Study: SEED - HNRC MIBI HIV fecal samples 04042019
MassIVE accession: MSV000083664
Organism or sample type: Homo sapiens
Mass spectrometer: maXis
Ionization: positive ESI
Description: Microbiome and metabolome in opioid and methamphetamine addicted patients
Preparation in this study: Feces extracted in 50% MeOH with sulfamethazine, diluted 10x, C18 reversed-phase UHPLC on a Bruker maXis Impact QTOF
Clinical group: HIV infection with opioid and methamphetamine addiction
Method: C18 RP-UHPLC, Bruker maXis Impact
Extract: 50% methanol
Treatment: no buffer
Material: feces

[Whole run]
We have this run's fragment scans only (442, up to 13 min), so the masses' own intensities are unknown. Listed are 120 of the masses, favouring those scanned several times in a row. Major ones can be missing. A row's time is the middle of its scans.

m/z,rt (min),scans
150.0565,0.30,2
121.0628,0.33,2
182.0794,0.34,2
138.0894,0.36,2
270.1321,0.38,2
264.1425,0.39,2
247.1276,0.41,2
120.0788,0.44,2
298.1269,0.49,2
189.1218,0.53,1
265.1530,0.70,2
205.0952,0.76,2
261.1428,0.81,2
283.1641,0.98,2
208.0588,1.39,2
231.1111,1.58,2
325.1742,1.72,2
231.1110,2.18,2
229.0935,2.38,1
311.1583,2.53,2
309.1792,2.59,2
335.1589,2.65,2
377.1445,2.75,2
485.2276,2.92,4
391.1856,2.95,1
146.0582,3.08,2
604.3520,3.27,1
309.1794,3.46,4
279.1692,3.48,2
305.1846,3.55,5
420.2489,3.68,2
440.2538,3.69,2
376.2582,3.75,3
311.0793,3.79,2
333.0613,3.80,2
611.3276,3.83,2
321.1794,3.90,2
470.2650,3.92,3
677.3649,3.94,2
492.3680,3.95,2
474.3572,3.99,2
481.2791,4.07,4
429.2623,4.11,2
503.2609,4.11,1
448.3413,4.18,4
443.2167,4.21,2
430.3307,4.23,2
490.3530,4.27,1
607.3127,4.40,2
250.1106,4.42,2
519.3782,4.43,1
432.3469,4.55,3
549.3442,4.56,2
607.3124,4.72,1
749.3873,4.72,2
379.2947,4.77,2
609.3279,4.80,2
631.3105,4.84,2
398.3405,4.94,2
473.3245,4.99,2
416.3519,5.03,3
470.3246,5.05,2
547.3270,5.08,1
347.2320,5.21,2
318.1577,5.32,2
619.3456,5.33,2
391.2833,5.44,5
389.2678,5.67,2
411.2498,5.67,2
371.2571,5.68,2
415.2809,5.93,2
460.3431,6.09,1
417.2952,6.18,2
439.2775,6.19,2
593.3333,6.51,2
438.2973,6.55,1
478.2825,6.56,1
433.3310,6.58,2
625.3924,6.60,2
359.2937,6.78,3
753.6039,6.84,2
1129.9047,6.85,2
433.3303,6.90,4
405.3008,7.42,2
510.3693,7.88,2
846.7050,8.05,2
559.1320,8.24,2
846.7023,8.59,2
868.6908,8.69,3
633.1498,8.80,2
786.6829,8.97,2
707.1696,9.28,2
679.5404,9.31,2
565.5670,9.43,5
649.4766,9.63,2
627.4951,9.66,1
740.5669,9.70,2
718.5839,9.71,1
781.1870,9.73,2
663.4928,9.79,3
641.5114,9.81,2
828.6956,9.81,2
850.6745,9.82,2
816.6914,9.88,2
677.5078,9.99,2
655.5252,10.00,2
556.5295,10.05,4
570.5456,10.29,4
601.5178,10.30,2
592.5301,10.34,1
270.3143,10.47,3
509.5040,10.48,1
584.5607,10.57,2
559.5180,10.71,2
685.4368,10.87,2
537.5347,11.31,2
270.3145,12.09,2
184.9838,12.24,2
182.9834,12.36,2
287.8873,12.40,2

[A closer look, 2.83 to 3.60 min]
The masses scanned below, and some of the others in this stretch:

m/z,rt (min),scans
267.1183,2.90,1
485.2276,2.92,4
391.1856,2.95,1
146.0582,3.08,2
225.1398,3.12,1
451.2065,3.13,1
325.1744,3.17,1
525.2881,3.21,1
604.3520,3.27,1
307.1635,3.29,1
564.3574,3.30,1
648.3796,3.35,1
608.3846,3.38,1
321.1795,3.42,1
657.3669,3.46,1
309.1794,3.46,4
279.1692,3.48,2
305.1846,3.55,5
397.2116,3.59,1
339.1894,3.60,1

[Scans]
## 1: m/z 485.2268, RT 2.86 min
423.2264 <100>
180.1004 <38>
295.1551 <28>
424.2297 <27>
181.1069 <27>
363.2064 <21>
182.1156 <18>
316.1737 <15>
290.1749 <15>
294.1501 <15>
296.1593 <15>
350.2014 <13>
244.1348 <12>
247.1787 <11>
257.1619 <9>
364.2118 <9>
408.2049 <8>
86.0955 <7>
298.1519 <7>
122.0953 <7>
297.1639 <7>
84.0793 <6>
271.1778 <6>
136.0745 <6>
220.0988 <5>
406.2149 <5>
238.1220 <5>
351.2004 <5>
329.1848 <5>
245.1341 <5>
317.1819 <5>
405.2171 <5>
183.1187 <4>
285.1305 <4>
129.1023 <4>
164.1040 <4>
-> By mass alone: 86.0955 C5H12N+, 84.0793 C5H10N+.

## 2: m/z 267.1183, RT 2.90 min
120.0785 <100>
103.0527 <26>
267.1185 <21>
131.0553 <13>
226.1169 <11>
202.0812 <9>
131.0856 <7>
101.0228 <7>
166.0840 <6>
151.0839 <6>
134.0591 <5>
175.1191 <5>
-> Ion C12H20NaO5+, likely [M+Na]+ of C12H20O5; structure open. This ion alone may not settle the call.
Peak assignments:
  101.0228 C4H5O3+
  103.0527 C8H7+
  131.0856 C10H11+
  267.1185 C12H20NaO5+ (precursor)

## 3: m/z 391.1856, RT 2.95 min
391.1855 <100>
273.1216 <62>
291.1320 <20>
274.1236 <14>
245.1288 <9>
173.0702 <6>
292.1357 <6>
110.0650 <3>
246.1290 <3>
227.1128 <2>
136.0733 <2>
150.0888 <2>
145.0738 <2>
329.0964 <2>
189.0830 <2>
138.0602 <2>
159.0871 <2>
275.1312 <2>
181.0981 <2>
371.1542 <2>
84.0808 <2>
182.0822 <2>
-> Neutral losses: C6H10O4 to 245.1288. Tentative formulas, best first: C20H27N2O6+ 0.38.

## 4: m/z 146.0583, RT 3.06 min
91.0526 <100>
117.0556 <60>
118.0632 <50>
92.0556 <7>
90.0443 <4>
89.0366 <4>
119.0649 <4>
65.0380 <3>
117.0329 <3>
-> Composition C9H8NO+; not identified further.
Peak assignments:
  89.0366 C7H5+ loss of C2H3NO
  91.0526 C7H7+ loss of C2HNO
  118.0632 C8H8N+ loss of CO

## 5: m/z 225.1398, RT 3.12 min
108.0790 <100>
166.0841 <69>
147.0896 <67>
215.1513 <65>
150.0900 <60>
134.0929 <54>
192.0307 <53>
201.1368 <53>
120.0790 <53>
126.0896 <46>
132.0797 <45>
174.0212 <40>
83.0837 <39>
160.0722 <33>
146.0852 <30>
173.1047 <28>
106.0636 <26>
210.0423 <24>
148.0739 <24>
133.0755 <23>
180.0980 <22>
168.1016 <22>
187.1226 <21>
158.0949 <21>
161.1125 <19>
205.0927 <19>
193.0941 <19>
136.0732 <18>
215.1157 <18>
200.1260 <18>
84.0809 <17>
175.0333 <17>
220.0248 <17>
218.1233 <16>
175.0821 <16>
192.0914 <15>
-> By mass alone: 132.0797 C9H10N+, 84.0809 C5H10N+, 83.0837 C6H11+. Often a marker: 84.0809 (lysine or pipecolate immonium); isomers are possible.

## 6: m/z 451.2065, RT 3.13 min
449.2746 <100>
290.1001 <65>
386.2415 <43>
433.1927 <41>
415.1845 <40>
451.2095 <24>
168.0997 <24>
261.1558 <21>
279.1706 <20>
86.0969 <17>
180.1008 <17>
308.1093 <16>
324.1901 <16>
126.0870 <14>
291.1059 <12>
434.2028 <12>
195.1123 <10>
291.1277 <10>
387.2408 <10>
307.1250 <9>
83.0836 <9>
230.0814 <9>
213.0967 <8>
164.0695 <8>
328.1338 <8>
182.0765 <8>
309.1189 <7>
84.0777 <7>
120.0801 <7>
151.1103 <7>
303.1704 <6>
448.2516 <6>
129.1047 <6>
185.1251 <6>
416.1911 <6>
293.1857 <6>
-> Neutral losses: H2O to 433.1927, 2 H2O to 415.1845. By mass alone: 120.0801 C8H10N+, 86.0969 C5H12N+, 83.0836 C6H11+. Often a marker: 86.0969 (leucine or isoleucine immonium); isomers are possible.

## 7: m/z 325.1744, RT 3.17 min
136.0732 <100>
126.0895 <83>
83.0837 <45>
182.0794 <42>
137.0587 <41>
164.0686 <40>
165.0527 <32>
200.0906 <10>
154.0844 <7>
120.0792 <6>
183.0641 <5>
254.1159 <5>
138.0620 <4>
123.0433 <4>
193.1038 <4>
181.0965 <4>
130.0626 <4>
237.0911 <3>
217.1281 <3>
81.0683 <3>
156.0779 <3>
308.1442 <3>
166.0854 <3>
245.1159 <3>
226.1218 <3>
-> Ion formula probably C16H25N2O5+.
Peak assignments:
  83.0837 C6H11+
  120.0792 C8H10N+
  126.0895 C7H12NO+
  136.0732 C8H10NO+
  137.0587 C8H9O2+
  154.0844 C8H12NO2+
  164.0686 C9H10NO2+
  165.0527 C9H9O3+
  182.0794 C9H12NO3+
  183.0641 C9H11O4+
  200.0906 C9H14NO4+
  254.1159 C16H16NO2+

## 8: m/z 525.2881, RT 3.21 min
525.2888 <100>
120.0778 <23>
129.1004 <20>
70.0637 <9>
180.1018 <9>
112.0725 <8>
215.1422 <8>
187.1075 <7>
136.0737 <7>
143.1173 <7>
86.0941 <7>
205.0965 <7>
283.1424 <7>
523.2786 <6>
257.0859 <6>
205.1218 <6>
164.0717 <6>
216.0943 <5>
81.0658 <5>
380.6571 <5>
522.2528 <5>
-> By mass alone: 86.0941 C5H12N+, 70.0637 C4H8N+. Often a marker: 86.0941 (leucine or isoleucine immonium), 70.0637 (proline immonium); isomers are possible.

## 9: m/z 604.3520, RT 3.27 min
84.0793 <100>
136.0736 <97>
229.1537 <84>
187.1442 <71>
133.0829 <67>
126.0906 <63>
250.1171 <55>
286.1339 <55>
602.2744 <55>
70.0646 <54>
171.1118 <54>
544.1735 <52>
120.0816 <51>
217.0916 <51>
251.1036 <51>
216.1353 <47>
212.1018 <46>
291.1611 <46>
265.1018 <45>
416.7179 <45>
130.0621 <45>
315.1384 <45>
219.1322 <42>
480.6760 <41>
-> Composition C26H54NO14+; not identified further. This scan alone may not settle the call.
Peak assignments:
  133.0829 C6H13O3+
  216.1353 C14H18NO+
  251.1036 C17H15O2+
  265.1018 C14H17O5+
  315.1384 C15H23O7+

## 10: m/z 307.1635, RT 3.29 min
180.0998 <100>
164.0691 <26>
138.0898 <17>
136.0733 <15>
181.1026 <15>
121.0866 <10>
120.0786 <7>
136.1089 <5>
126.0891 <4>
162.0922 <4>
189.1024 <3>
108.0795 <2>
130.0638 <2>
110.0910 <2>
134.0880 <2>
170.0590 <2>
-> Composition C16H23N2O4+; not identified further. This scan alone may not settle the call.
Peak assignments:
  120.0786 C8H10N+
  126.0891 C7H12NO+
  136.0733 C8H10NO+
  138.0898 C8H12NO+
  164.0691 C9H10NO2+
  180.0998 C10H14NO2+

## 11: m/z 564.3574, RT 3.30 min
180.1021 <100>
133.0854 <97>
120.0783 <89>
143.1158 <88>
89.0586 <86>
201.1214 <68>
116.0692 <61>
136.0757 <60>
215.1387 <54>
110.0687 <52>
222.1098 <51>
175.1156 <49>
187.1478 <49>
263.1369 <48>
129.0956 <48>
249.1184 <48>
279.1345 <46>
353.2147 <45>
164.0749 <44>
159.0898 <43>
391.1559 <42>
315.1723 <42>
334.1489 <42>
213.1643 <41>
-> Composition C24H54NO13+; not identified further. This scan alone may not settle the call.

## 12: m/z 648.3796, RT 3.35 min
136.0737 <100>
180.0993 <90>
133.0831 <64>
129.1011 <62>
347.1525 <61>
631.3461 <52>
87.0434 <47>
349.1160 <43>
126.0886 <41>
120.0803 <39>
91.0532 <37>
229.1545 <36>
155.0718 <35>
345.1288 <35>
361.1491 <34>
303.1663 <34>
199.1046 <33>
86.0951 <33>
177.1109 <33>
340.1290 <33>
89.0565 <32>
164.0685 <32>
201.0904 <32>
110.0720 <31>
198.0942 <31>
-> Composition C28H58NO15+; not identified further. This scan alone may not settle the call.
Peak assignments:
  87.0434 C4H7O2+
  91.0532 C7H7+
  133.0831 C6H13O3+
  164.0685 C9H10NO2+
  177.1109 C8H17O4+
  180.0993 C10H14NO2+
  198.0942 C6H16NO6+
  201.0904 C13H13O2+
  229.1545 C16H21O+
  345.1288 C19H21O6+
  347.1525 C12H27O11+
  631.3461 C28H55O15+ loss of NH3

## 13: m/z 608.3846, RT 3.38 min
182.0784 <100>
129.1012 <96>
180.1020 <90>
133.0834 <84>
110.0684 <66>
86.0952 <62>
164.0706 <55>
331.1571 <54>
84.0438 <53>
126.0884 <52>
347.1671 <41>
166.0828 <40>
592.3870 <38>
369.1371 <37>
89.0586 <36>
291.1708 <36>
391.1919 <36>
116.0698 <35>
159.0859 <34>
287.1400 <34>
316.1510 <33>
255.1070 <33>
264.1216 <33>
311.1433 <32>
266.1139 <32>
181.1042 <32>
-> Composition C26H58NO14+; not identified further. Class: Organooxygen compounds. This scan alone may not settle the call.
Peak assignments:
  89.0586 C4H9O2+
  133.0834 C6H13O3+
  164.0706 C9H10NO2+
  166.0828 C9H12NO2+
  182.0784 C9H12NO3+
  264.1216 C14H18NO4+
  266.1139 C17H16NO2+
  287.1400 C21H19O+
  291.1708 C21H23O+
  311.1433 C16H23O6+
  316.1510 C18H22NO4+
  331.1571 C12H27O10+

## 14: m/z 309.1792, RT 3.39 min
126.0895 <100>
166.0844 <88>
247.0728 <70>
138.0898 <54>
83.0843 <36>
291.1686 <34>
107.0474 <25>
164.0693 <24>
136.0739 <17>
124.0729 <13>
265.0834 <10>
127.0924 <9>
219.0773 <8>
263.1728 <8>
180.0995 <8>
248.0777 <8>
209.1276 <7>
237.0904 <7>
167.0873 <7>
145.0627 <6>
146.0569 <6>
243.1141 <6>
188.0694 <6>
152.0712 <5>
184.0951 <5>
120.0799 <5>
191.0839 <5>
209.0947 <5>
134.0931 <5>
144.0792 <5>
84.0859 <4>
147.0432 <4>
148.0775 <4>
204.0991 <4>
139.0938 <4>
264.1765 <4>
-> Ion formula probably C16H25N2O4+. This scan alone may not settle the call.
Peak assignments:
  83.0843 C6H11+
  107.0474 C7H7O+
  120.0799 C8H10N+
  124.0729 C7H10NO+
  126.0895 C7H12NO+
  136.0739 C8H10NO+
  138.0898 C8H12NO+
  144.0792 C10H10N+
  145.0627 C10H9O+
  146.0569 C9H8NO+
  147.0432 C9H7O2+
  164.0693 C9H10NO2+
  166.0844 C9H12NO2+
  180.0995 C10H14NO2+
  184.0951 C9H14NO3+
  191.0839 C15H11+
  204.0991 C12H14NO2+
  209.0947 C15H13O+
  209.1276 C11H17N2O2+
  263.1728 C15H23N2O2+ loss of CH2O2
  291.1686 C16H23N2O3+ loss of H2O

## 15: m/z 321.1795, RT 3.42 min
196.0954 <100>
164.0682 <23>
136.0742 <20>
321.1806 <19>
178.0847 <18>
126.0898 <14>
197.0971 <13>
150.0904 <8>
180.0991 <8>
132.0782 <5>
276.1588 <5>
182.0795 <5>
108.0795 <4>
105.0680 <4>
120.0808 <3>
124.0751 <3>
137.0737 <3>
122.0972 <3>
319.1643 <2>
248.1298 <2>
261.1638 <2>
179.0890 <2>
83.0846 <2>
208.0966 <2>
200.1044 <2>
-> Ion formula probably C17H25N2O4+. This scan alone may not settle the call.
Peak assignments:
  126.0898 C7H12NO+
  132.0782 C9H10N+
  136.0742 C8H10NO+
  150.0904 C9H12NO+
  164.0682 C9H10NO2+
  178.0847 C10H12NO2+
  180.0991 C10H14NO2+
  182.0795 C9H12NO3+
  196.0954 C10H14NO3+
  276.1588 C16H22NO3+ loss of CH3NO
  321.1806 C17H25N2O4+ (precursor)

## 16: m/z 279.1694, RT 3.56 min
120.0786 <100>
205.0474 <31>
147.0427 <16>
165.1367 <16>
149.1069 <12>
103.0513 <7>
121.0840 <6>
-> Ion C15H23N2O3+, likely [M+H]+ of C15H22N2O3; structure open.
Possible structures for C15H22N2O3 [M+H]+ (probability):
  H-Phe-Leu-OH, CC(C)CC(NC(=O)C(N)Cc1ccccc1)C(=O)O (0.12)
  not listed (0.88)
Peak assignments:
  120.0786 C8H10N+
  147.0427 C9H7O2+
  149.1069 C9H13N2+
  165.1367 C10H17N2+

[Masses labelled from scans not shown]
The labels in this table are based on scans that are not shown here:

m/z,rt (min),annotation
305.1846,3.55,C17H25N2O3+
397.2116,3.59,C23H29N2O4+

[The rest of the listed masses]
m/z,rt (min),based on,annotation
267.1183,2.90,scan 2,probably C12H20O5 [M+Na]+
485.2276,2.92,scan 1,unknown
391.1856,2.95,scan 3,unknown
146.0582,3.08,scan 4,C9H8NO+
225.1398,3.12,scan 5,unknown
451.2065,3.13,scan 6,unknown
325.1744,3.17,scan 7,tentatively C16H25N2O5+
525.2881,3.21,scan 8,unknown
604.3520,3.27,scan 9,probably C26H54NO14+
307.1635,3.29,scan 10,probably C16H23N2O4+
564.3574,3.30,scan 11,probably C24H54NO13+
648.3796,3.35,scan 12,probably C28H58NO15+
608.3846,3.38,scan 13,probably C26H58NO14+
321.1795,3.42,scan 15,tentatively C17H25N2O4+
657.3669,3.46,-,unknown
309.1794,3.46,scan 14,tentatively C16H25N2O4+
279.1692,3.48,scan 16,probably C15H22N2O3 [M+H]+
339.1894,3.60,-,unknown